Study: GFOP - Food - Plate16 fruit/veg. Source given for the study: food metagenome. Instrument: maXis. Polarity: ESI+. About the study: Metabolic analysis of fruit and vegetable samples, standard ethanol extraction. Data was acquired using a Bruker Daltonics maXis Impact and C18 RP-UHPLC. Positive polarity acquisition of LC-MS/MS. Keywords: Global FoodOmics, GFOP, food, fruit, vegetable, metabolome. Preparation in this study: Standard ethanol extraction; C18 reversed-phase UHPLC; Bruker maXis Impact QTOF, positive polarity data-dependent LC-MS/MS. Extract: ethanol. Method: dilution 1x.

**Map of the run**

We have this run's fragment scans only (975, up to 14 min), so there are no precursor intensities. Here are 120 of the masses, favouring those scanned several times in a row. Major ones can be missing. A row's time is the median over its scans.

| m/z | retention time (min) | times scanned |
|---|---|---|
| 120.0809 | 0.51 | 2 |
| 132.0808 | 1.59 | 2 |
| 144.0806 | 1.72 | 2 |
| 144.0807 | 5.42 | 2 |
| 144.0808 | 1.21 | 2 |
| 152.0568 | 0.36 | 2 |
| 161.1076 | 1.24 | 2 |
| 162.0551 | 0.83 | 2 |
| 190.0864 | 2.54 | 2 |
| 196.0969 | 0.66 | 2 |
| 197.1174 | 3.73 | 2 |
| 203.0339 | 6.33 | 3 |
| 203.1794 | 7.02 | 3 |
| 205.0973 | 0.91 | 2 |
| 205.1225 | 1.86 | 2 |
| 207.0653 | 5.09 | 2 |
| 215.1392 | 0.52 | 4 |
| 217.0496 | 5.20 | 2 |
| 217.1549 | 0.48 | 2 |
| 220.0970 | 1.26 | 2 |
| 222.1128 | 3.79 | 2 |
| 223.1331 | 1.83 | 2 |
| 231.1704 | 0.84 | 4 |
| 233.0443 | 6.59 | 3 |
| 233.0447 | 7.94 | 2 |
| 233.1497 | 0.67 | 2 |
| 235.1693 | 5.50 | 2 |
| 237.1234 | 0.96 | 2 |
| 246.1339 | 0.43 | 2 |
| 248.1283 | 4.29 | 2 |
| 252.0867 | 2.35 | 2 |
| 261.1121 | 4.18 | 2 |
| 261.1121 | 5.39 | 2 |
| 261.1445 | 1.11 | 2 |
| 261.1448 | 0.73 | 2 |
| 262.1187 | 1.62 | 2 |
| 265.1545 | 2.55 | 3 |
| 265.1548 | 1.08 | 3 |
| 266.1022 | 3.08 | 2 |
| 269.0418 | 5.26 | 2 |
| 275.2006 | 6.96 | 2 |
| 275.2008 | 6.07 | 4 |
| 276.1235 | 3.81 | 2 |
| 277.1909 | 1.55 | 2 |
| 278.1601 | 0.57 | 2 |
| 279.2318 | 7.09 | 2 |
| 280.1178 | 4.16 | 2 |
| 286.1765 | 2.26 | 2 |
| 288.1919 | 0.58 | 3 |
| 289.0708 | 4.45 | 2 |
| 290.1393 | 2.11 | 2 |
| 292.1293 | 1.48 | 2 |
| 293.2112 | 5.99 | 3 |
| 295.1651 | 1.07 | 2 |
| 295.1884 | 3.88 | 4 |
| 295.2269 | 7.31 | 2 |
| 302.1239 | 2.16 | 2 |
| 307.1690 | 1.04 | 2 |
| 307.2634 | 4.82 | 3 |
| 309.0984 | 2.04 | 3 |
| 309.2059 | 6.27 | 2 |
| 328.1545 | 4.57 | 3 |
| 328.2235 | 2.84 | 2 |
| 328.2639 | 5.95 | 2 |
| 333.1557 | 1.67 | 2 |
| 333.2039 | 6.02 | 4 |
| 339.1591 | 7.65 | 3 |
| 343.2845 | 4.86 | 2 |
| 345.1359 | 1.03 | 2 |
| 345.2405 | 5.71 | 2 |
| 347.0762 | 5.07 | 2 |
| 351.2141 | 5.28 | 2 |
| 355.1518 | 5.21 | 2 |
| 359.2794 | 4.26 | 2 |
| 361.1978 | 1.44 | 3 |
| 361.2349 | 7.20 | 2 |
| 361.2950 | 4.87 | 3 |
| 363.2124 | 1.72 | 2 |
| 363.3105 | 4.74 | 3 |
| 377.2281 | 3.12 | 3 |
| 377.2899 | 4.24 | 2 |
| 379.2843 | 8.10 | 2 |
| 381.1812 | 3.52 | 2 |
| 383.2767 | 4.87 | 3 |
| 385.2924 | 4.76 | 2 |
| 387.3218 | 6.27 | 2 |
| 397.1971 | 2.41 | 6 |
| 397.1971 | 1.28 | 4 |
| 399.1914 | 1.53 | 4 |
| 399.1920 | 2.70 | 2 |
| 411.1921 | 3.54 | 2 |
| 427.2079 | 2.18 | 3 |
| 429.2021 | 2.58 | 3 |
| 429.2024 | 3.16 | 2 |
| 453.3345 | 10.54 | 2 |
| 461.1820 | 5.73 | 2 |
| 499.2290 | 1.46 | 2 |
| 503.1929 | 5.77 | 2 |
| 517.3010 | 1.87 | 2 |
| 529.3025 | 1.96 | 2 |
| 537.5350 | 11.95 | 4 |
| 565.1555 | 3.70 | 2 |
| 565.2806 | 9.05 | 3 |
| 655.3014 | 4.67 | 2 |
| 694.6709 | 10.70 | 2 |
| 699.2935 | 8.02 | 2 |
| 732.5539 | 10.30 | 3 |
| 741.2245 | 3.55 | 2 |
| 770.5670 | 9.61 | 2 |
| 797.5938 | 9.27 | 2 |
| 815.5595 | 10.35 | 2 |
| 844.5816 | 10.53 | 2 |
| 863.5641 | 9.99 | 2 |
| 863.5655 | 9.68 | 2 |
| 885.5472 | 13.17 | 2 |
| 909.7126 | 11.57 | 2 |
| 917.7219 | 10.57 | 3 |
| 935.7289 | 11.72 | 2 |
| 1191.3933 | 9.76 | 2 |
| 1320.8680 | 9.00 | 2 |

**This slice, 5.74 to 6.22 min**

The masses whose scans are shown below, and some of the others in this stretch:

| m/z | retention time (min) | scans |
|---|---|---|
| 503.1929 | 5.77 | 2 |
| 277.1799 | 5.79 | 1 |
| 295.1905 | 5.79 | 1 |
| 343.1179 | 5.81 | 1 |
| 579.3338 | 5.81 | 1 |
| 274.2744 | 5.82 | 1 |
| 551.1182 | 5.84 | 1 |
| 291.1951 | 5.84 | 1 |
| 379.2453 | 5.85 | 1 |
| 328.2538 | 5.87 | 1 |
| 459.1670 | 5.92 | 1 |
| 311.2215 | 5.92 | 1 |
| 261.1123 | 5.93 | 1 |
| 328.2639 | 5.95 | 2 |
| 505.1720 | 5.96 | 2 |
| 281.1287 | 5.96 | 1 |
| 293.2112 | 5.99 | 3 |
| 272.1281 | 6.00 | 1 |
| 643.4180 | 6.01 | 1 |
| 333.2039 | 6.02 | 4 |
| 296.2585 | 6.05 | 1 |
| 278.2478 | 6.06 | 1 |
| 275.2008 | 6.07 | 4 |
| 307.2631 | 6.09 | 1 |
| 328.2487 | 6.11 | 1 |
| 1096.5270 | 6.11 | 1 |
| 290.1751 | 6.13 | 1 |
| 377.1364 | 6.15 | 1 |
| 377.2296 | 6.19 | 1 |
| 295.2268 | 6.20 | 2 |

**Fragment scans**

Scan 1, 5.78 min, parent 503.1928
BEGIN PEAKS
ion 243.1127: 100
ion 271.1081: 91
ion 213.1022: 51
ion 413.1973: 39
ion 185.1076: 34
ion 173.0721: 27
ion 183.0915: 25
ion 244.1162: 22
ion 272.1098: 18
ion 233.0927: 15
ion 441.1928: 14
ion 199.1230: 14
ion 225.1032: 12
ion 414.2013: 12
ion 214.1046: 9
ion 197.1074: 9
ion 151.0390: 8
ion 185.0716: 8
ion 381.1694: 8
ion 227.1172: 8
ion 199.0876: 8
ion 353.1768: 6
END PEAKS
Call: Ion C27H27N4O6+, likely [M+H]+ of C27H26N4O6; structure open. Class: Carboxylic acids and derivatives.
Peaks:
- 151.0390 = C8H7O3+
- 183.0915 = C12H11N2+
- 185.0716 = C11H9N2O+
- 185.1076 = C12H13N2+
- 197.1074 = C13H13N2+
- 199.0876 = C12H11N2O+
- 199.1230 = C13H15N2+
- 213.1022 = C13H13N2O+
- 225.1032 = C14H13N2O+
- 227.1172 = C14H15N2O+
- 233.0927 = C12H13N2O3+
- 243.1127 = C14H15N2O2+
- 271.1081 = C15H15N2O3+
- 353.1768 = C23H21N4+
- 381.1694 = C23H25O5+
- 413.1973 = C25H25N4O2+ (loss of C2H2O4)
- 441.1928 = C26H25N4O3+ (loss of CH2O3)
Structure candidates for C27H26N4O6 [M+H]+, most likely first:
- 0.35 CC(=O)OC(C)c1nc2ccccc2c(=O)n1C1CC2(OC1=O)c1ccccc1N1C(=O)C(C)(C)NC12
- 0.65 not listed

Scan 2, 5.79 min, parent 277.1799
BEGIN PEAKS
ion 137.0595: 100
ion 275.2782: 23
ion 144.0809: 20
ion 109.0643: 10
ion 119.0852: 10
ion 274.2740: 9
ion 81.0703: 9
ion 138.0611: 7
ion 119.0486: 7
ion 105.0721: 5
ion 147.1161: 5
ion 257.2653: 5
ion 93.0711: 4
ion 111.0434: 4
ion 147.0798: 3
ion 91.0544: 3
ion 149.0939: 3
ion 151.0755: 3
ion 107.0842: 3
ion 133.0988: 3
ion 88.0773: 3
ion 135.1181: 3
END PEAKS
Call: The ion is C17H25O3+.
Peaks:
- 81.0703 = C6H9+
- 109.0643 = C7H9O+
- 119.0486 = C8H7O+
- 119.0852 = C9H11+
- 137.0595 = C8H9O2+
- 147.1161 = C11H15+

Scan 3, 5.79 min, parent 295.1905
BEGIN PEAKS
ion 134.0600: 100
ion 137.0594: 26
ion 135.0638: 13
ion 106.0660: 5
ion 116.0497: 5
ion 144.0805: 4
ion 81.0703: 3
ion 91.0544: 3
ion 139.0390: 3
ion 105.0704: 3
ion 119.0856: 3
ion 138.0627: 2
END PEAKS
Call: Tentative composition C17H27O4+. Much of the strong signal is not assigned to this ion.

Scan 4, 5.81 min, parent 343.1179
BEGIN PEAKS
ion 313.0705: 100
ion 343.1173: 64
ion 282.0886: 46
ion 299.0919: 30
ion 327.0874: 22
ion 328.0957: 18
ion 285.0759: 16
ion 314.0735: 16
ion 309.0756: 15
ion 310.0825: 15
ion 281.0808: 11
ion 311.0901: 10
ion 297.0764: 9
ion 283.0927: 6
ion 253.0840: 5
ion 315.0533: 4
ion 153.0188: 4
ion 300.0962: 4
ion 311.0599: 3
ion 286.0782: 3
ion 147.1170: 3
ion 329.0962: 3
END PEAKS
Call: Putatively Scutellarein tetramethyl ether (C19H18O6, [M+H]+): COc1ccc(-c2cc(=O)c3c(OC)c(OC)c(OC)cc3o2)cc1. Compound class: Phenylpropanoids and polyketides > Flavonoids.
Peaks:
- 153.0188 = C7H5O4+
- 281.0808 = C17H13O4+ (loss of C2H6O2)
- 282.0886 = C17H14O4+•
- 285.0759 = C16H13O5+ (loss of C3H6O)
- 297.0764 = C17H13O5+ (loss of C2H6O)
- 299.0919 = C17H15O5+ (loss of C2H4O)
- 309.0756 = C18H13O5+
- 313.0705 = C17H13O6+ (loss of C2H6)
- 327.0874 = C18H15O6+ (loss of CH4)
- 343.1173 = precursor

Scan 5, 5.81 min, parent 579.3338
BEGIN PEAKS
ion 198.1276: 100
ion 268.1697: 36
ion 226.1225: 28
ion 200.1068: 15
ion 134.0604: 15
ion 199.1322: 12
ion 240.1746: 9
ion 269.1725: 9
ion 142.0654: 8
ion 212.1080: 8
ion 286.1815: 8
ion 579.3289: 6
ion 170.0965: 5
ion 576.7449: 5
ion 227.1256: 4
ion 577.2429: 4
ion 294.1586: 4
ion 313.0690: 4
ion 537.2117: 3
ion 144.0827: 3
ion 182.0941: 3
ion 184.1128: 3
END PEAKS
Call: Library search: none. Formula: undetermined. Small ions: 170.0965 C12H12N+, 142.0654 C10H8N+.

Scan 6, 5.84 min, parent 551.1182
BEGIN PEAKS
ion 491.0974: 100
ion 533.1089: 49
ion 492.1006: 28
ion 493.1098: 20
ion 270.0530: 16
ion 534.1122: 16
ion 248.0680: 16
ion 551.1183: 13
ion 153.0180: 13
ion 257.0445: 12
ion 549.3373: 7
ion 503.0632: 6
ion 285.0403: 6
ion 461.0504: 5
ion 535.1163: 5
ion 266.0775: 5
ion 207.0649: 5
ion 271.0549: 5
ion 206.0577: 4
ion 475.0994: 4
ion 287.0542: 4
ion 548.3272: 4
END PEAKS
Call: Tentative composition C28H23O12+.
Peaks:
- 153.0180 = C7H5O4+
- 207.0649 = C11H11O4+
- 248.0680 = C13H12O5+•
- 257.0445 = C14H9O5+
- 270.0530 = C15H10O5+•
- 285.0403 = C15H9O6+
- 287.0542 = C15H11O6+
- 461.0504 = C24H13O10+ (loss of C4H10O2)
- 491.0974 = C26H19O10+ (loss of C2H4O2)
- 533.1089 = C28H21O11+ (loss of H2O)
- 551.1183 = precursor

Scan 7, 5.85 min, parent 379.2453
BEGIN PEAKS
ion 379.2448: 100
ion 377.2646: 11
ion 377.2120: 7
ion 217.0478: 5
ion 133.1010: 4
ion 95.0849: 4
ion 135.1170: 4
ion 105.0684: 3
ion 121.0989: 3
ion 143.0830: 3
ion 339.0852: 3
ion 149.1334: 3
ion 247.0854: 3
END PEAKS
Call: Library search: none. Formula: undetermined. Small ions: 135.1170 C10H15+, 133.1010 C10H13+.

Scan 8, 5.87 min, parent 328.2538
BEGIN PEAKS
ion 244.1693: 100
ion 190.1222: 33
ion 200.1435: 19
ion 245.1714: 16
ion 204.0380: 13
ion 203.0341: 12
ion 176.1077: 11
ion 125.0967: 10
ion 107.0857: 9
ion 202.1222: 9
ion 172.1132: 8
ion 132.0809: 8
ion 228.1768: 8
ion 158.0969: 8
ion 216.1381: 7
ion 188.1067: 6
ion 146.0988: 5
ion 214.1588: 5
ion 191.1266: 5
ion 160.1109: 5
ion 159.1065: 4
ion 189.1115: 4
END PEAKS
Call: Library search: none. Formula: undetermined. Small ions: 107.0857 C8H11+.

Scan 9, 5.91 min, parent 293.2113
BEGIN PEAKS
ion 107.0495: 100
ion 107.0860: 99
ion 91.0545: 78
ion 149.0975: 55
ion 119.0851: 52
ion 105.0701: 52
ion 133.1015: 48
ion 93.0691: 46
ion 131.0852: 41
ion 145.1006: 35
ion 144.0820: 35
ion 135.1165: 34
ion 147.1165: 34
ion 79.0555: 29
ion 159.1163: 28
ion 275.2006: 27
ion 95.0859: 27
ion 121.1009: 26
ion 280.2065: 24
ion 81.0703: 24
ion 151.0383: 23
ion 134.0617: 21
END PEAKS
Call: Ion C18H29O3+, likely [M+H]+ of C18H28O3; structure open.
Peaks:
- 81.0703 = C6H9+
- 91.0545 = C7H7+
- 93.0691 = C7H9+
- 95.0859 = C7H11+
- 105.0701 = C8H9+
- 107.0495 = C7H7O+
- 107.0860 = C8H11+
- 119.0851 = C9H11+
- 121.1009 = C9H13+
- 131.0852 = C10H11+
- 133.1015 = C10H13+
- 135.1165 = C10H15+
- 145.1006 = C11H13+
- 147.1165 = C11H15+
- 151.0383 = C8H7O3+
- 159.1163 = C12H15+
- 275.2006 = C18H27O2+ (loss of H2O)

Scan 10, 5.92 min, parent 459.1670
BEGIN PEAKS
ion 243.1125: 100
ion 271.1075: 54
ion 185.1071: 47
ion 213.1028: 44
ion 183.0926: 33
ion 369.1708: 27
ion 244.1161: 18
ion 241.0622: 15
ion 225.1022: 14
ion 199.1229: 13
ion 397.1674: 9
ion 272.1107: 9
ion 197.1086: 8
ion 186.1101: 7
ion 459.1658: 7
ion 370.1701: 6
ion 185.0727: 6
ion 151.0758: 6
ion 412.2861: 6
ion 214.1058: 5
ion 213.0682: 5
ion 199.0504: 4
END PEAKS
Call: Level 3: related to the [M+H-H2O]+ ion of Tryptoquivaline Q, CC1(C)NC2N(C1=O)c1ccccc1C2(O)CC(C(=O)O)n1cnc2ccccc2c1=O, with +C2H2O (+42.0106 Da). Ion formula C25H23N4O5+. The formula is firmer than the structure.
Peaks:
- 183.0926 = C12H11N2+
- 185.1071 = C12H13N2+
- 199.1229 = C13H15N2+
- 213.1028 = C13H13N2O+
- 225.1022 = C14H13N2O+
- 243.1125 = C14H15N2O2+
- 271.1075 = C15H15N2O3+
- 369.1708 = C23H21N4O+ (loss of C2H2O4)
- 459.1658 = precursor

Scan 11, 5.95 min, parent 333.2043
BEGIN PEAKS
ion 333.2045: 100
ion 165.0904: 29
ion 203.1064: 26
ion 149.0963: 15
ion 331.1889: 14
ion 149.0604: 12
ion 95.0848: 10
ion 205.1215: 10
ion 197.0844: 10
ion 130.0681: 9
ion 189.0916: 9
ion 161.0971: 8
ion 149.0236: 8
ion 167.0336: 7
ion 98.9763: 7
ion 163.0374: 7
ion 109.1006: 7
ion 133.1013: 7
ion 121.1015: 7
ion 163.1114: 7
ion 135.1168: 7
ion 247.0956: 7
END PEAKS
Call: The ion is C18H30NaO4+. Another ion of the same compound would help confirm this.
Peaks:
- 95.0848 = C7H11+
- 109.1006 = C8H13+
- 121.1015 = C9H13+
- 133.1013 = C10H13+
- 135.1168 = C10H15+
- 149.0604 = C9H9O2+
- 149.0963 = C10H13O+
- 161.0971 = C11H13O+
- 163.0374 = C7H8NaO3+
- 163.1114 = C11H15O+
- 165.0904 = C10H13O2+
- 205.1215 = C13H17O2+
- 333.2045 = precursor

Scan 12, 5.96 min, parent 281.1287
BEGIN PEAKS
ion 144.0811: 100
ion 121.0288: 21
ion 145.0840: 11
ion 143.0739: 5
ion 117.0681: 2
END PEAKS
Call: Ion C17H17N2O2+, likely [M+H]+ of C17H16N2O2; structure open. Class: Indoles and derivatives.
Peaks:
- 121.0288 = C7H5O2+
- 144.0811 = C10H10N+
Structure candidates for C17H16N2O2 [M+H]+, most likely first:
- 0.25 4-hydroxy-N-[2-(1H-indol-3-yl)ethyl]benzamide, O=C(NCCc1c[nH]c2ccccc12)c1ccc(O)cc1
- 0.22 2-hydroxy-N-[2-(1H-indol-3-yl)ethyl]benzamide, O=C(NCCc1c[nH]c2ccccc12)c1ccccc1O
- 0.11 3-hydroxy-N-[2-(1H-indol-3-yl)ethyl]benzamide, O=C(NCCc1c[nH]c2ccccc12)c1cccc(O)c1
- 0.42 not listed

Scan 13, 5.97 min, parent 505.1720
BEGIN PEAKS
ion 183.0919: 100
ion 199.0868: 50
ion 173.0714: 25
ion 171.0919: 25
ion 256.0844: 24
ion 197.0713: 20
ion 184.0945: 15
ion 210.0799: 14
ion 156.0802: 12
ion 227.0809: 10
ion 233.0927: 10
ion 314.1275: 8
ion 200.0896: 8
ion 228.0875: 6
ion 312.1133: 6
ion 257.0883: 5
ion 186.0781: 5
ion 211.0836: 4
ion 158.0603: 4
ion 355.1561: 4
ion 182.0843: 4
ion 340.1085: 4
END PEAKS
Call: Ion C26H25N4O7+, likely [M+H]+ of C26H24N4O7; structure open. Class: Carboxylic acids and derivatives.
Peaks:
- 156.0802 = C11H10N+
- 158.0603 = C10H8NO+
- 171.0919 = C11H11N2+
- 173.0714 = C10H9N2O+
- 183.0919 = C12H11N2+
- 197.0713 = C12H9N2O+
- 199.0868 = C12H11N2O+
- 227.0809 = C13H11N2O2+
- 228.0875 = C10H14NO5+
- 233.0927 = C12H13N2O3+
- 256.0844 = C14H12N2O3+•
- 312.1133 = C20H14N3O+
- 340.1085 = C21H14N3O2+
- 355.1561 = C22H19N4O+
Structure candidates for C26H24N4O7 [M+H]+, most likely first:
- 0.18 Tryptoquialanine B, CC(=O)OC(C)c1nc2ccccc2c(=O)n1C1CC2(OC1=O)c1ccccc1N1C(=O)C(C)N(O)C12
- 0.08 CC(=O)ON1C(C)C(=O)N2c3ccccc3C3(CC(n4c(C(C)O)nc5ccccc5c4=O)C(=O)O3)C21 (in silico)
- 0.74 not listed

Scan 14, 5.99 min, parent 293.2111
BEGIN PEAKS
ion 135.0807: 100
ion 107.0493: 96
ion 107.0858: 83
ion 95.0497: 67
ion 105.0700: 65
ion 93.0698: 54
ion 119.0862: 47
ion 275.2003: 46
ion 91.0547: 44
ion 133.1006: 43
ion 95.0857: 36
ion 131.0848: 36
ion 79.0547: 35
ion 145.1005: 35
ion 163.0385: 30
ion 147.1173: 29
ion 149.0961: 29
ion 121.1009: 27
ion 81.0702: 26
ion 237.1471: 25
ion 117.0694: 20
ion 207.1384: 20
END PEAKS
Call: The ion is C18H29O3+.
Peaks:
- 79.0547 = C6H7+
- 81.0702 = C6H9+
- 91.0547 = C7H7+
- 93.0698 = C7H9+
- 95.0497 = C6H7O+
- 95.0857 = C7H11+
- 105.0700 = C8H9+
- 107.0493 = C7H7O+
- 107.0858 = C8H11+
- 117.0694 = C9H9+
- 119.0862 = C9H11+
- 121.1009 = C9H13+
- 131.0848 = C10H11+
- 133.1006 = C10H13+
- 135.0807 = C9H11O+
- 145.1005 = C11H13+
- 147.1173 = C11H15+
- 149.0961 = C10H13O+
- 207.1384 = C13H19O2+ (loss of C5H10O)
- 275.2003 = C18H27O2+ (loss of H2O)

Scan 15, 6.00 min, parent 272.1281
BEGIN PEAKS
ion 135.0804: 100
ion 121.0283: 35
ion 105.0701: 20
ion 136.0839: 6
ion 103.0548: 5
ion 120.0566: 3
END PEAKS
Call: The ion is C16H18NO3+.
Peaks:
- 103.0548 = C8H7+
- 105.0701 = C8H9+
- 121.0283 = C7H5O2+
- 135.0804 = C9H11O+

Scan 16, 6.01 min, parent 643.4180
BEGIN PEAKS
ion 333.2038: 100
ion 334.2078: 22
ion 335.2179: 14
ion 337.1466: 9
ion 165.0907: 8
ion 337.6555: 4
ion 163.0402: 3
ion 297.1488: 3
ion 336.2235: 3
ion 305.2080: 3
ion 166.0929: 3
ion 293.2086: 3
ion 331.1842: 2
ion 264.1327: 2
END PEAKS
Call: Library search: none. Formula: undetermined.

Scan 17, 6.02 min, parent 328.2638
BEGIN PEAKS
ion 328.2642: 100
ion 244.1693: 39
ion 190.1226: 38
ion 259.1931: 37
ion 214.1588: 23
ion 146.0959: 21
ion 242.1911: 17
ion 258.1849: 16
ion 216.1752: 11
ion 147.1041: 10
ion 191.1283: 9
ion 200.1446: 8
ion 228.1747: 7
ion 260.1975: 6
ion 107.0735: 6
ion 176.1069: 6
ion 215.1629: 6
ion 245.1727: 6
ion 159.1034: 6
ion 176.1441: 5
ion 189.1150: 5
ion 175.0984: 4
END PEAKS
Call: The ion is C22H34NO+.
Peaks:
- 107.0735 = C7H9N+•
- 146.0959 = C10H12N+
- 147.1041 = C10H13N+•
- 159.1034 = C11H13N+•
- 175.0984 = C11H13NO+•
- 176.1069 = C11H14NO+
- 176.1441 = C12H18N+
- 189.1150 = C12H15NO+•
- 190.1226 = C12H16NO+
- 214.1588 = C15H20N+
- 216.1752 = C15H22N+
- 228.1747 = C16H22N+
- 242.1911 = C17H24N+ (loss of C5H10O)
- 244.1693 = C16H22NO+ (loss of C6H12)
- 258.1849 = C17H24NO+ (loss of C5H10)
- 259.1931 = C17H25NO+•
- 328.2642 = precursor

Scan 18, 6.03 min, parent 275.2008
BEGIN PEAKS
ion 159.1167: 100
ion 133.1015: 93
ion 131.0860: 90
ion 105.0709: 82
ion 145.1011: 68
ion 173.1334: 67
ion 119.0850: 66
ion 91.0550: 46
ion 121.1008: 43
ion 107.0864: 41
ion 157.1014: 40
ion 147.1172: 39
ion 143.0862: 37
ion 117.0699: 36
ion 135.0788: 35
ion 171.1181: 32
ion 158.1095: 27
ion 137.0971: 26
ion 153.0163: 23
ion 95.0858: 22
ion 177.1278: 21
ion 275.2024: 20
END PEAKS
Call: Appears at about the same time as scan 9, and together they fit one molecule, C18H28O3, as [M+H]+ there and [M+H-H2O]+ here. The ion is then C18H27O2+.
Peaks:
- 91.0550 = C7H7+
- 95.0858 = C7H11+
- 105.0709 = C8H9+
- 107.0864 = C8H11+
- 117.0699 = C9H9+
- 119.0850 = C9H11+
- 121.1008 = C9H13+
- 131.0860 = C10H11+
- 133.1015 = C10H13+
- 137.0971 = C9H13O+
- 143.0862 = C11H11+
- 145.1011 = C11H13+
- 147.1172 = C11H15+
- 157.1014 = C12H13+
- 158.1095 = C12H14+•
- 159.1167 = C12H15+
- 173.1334 = C13H17+
- 177.1278 = C12H17O+ (loss of C6H10O)
- 275.2024 = precursor

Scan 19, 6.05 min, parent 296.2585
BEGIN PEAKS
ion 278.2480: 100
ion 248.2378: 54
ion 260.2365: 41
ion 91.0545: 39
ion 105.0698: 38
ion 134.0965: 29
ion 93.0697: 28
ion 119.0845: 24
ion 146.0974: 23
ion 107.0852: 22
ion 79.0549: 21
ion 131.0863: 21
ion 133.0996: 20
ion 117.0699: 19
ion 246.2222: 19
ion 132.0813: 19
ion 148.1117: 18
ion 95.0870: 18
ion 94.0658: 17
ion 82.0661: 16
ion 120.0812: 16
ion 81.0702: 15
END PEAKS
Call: Ion C18H34NO2+, likely [M+H]+ of C18H33NO2; structure open.
Peaks:
- 79.0549 = C6H7+
- 81.0702 = C6H9+
- 82.0661 = C5H8N+
- 91.0545 = C7H7+
- 93.0697 = C7H9+
- 94.0658 = C6H8N+
- 105.0698 = C8H9+
- 107.0852 = C8H11+
- 117.0699 = C9H9+
- 120.0812 = C8H10N+
- 131.0863 = C10H11+
- 132.0813 = C9H10N+
- 134.0965 = C9H12N+
- 146.0974 = C10H12N+
- 148.1117 = C10H14N+
- 246.2222 = C17H28N+
- 248.2378 = C17H30N+ (loss of CH4O2)
- 260.2365 = C18H30N+ (loss of 2 H2O)
- 278.2480 = C18H32NO+ (loss of H2O)

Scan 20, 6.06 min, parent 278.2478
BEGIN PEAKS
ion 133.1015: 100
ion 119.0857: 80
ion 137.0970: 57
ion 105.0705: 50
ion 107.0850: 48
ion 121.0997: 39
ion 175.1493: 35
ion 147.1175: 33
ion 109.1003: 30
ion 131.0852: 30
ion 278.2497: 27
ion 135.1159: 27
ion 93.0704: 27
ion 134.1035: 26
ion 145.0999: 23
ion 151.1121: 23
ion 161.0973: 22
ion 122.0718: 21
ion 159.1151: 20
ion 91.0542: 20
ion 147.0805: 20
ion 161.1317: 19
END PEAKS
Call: Elutes with scan 19, and together they fit one molecule, C18H33NO2, as [M+H]+ there and [M+H-H2O]+ here. So this ion is probably C18H32NO+.
Peaks:
- 91.0542 = C7H7+
- 93.0704 = C7H9+
- 105.0705 = C8H9+
- 107.0850 = C8H11+
- 109.1003 = C8H13+
- 119.0857 = C9H11+
- 122.0718 = C8H10O+•
- 131.0852 = C10H11+
- 133.1015 = C10H13+
- 137.0970 = C9H13O+
- 147.0805 = C10H11O+
- 147.1175 = C11H15+
- 151.1121 = C10H15O+
- 161.1317 = C12H17+
- 278.2497 = precursor
Structure candidates for C18H31NO [M+H]+, most likely first:
- 0.15 Lepadin B, CCCCC=CC=CC1CCCC2NC(C)C(O)CC12
- 0.08 CCC=CC1C=CC2CCCC2C1CCC(O)C(C)N
- 0.77 not listed

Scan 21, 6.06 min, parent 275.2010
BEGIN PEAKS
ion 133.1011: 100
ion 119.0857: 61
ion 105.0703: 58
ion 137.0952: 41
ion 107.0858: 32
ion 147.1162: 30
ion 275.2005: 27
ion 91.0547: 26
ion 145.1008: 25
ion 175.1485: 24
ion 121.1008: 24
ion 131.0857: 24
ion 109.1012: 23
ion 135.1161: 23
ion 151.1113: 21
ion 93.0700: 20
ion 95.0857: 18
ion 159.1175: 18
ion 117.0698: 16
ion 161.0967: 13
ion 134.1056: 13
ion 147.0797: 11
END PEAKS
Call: Appears at about the same time as scan 9, and together they fit one molecule, C18H28O3, as [M+H]+ there and [M+H-H2O]+ here. So this ion is probably C18H27O2+.
Peaks:
- 91.0547 = C7H7+
- 93.0700 = C7H9+
- 95.0857 = C7H11+
- 105.0703 = C8H9+
- 107.0858 = C8H11+
- 109.1012 = C8H13+
- 117.0698 = C9H9+
- 119.0857 = C9H11+
- 121.1008 = C9H13+
- 131.0857 = C10H11+
- 133.1011 = C10H13+
- 135.1161 = C10H15+
- 137.0952 = C9H13O+
- 145.1008 = C11H13+
- 147.0797 = C10H11O+
- 147.1162 = C11H15+
- 151.1113 = C10H15O+
- 159.1175 = C12H15+
- 161.0967 = C11H13O+
- 175.1485 = C13H19+
- 275.2005 = precursor

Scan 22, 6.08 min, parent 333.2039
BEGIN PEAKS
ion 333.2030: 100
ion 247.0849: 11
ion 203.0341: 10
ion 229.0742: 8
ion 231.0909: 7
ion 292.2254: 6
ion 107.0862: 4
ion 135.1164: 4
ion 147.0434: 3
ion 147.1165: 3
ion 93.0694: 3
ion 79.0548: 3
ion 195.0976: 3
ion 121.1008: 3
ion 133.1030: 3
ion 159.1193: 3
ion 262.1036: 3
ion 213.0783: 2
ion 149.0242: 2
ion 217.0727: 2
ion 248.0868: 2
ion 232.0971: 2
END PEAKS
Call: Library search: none. Formula: undetermined. Small ions: 147.1165 C11H15+, 135.1164 C10H15+, 121.1008 C9H13+, 93.0694 C7H9+.

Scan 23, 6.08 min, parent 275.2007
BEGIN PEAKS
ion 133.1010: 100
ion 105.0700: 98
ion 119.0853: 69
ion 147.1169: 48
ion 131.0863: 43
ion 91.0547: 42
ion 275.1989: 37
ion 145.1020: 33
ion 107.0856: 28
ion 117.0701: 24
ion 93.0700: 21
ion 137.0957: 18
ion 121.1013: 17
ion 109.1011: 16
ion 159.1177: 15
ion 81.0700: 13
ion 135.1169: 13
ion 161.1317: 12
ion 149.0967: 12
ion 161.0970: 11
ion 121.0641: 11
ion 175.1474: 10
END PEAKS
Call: Elutes with scan 9, and the two masses fit one molecule, C18H28O3, as [M+H]+ there and [M+H-H2O]+ here. So this ion is probably C18H27O2+.
Peaks:
- 81.0700 = C6H9+
- 91.0547 = C7H7+
- 93.0700 = C7H9+
- 105.0700 = C8H9+
- 107.0856 = C8H11+
- 109.1011 = C8H13+
- 117.0701 = C9H9+
- 119.0853 = C9H11+
- 121.0641 = C8H9O+
- 121.1013 = C9H13+
- 131.0863 = C10H11+
- 133.1010 = C10H13+
- 135.1169 = C10H15+
- 137.0957 = C9H13O+
- 145.1020 = C11H13+
- 147.1169 = C11H15+
- 149.0967 = C10H13O+
- 159.1177 = C12H15+
- 161.0970 = C11H13O+
- 161.1317 = C12H17+
- 175.1474 = C13H19+
- 275.1989 = precursor

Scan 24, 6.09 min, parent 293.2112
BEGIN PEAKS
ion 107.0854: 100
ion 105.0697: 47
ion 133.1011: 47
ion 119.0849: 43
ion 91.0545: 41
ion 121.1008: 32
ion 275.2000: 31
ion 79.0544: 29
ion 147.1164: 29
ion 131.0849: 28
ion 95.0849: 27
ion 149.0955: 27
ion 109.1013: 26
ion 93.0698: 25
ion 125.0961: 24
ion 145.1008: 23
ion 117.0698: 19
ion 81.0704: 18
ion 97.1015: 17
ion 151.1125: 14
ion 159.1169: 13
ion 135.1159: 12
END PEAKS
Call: The ion is C18H29O3+.
Peaks:
- 79.0544 = C6H7+
- 81.0704 = C6H9+
- 91.0545 = C7H7+
- 93.0698 = C7H9+
- 95.0849 = C7H11+
- 97.1015 = C7H13+
- 105.0697 = C8H9+
- 107.0854 = C8H11+
- 109.1013 = C8H13+
- 117.0698 = C9H9+
- 119.0849 = C9H11+
- 121.1008 = C9H13+
- 125.0961 = C8H13O+
- 131.0849 = C10H11+
- 133.1011 = C10H13+
- 135.1159 = C10H15+
- 145.1008 = C11H13+
- 147.1164 = C11H15+
- 149.0955 = C10H13O+
- 151.1125 = C10H15O+
- 159.1169 = C12H15+
- 275.2000 = C18H27O2+ (loss of H2O)

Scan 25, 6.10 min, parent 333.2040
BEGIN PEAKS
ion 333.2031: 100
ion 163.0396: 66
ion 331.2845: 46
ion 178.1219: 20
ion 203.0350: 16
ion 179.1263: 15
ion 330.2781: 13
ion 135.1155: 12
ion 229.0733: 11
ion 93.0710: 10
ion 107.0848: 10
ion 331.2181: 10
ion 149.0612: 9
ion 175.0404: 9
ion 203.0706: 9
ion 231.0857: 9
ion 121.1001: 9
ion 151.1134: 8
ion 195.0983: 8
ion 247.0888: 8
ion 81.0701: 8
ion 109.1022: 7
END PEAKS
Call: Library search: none. Formula: undetermined. Small ions: 81.0701 C6H9+.

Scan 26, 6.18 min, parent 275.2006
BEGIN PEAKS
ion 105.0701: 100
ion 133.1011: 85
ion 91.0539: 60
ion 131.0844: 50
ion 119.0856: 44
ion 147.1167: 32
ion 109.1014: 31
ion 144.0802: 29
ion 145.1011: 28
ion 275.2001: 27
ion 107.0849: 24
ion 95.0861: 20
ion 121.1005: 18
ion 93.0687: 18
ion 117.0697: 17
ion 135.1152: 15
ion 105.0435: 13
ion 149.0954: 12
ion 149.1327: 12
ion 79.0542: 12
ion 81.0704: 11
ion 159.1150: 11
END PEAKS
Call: This mass peaks at the same time as that of scan 9, and the two masses fit one molecule, C18H28O3, as [M+H]+ there and [M+H-H2O]+ here. That would make the ion C18H27O2+.
Peaks:
- 79.0542 = C6H7+
- 81.0704 = C6H9+
- 91.0539 = C7H7+
- 95.0861 = C7H11+
- 105.0701 = C8H9+
- 107.0849 = C8H11+
- 109.1014 = C8H13+
- 117.0697 = C9H9+
- 119.0856 = C9H11+
- 121.1005 = C9H13+
- 133.1011 = C10H13+
- 145.1011 = C11H13+
- 147.1167 = C11H15+
- 149.0954 = C10H13O+
- 149.1327 = C11H17+
- 275.2001 = precursor

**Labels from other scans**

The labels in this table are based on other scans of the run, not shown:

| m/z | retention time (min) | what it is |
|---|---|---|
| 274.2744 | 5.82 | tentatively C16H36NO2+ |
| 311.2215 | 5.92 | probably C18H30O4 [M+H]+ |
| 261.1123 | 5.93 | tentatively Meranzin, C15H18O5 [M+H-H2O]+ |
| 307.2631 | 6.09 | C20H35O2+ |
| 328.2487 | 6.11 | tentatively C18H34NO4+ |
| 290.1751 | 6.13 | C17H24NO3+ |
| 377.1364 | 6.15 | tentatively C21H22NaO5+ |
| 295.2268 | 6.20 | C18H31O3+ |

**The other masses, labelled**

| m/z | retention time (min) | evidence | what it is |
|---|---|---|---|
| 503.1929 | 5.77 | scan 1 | probably C27H26N4O6 [M+H]+ |
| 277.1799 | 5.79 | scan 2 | C17H25O3+ |
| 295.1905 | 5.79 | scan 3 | tentatively C17H27O4+ (the spectrum may be mixed) |
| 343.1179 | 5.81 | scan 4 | putatively Scutellarein tetramethyl ether, C19H18O6 [M+H]+ |
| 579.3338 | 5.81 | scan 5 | unknown |
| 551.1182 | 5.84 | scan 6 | tentatively C28H23O12+ |
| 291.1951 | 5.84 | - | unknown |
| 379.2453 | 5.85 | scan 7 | unknown |
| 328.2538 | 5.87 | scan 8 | unknown |
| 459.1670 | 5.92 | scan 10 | C25H23N4O5+ |
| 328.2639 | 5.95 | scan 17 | C22H34NO+ |
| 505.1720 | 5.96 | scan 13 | probably C26H24N4O7 [M+H]+ |
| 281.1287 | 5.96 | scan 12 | probably C17H16N2O2 [M+H]+ |
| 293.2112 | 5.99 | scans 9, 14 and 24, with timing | probably [M+H-H2O]+ of the molecule that gives 311.2215 (C18H30O4) |
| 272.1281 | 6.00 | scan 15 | C16H18NO3+ |
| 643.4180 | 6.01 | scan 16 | unknown |
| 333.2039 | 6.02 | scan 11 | probably C18H30NaO4+ |
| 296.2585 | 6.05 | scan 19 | probably C18H33NO2 [M+H]+ |
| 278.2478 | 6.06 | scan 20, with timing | probably [M+H-H2O]+ of the molecule that gives 296.2585 (C18H33NO2) |
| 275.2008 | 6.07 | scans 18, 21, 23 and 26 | C18H27O2+ |
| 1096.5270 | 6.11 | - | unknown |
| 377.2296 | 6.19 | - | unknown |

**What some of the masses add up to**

- At 5.92 min, 2 masses probably come from one molecule, C18H30O4: 311.2215 [M+H]+ and 293.2112 [M+H-H2O]+.
- At 6.05 min, 2 masses probably come from one molecule, C18H33NO2: 296.2585 [M+H]+ and 278.2478 [M+H-H2O]+.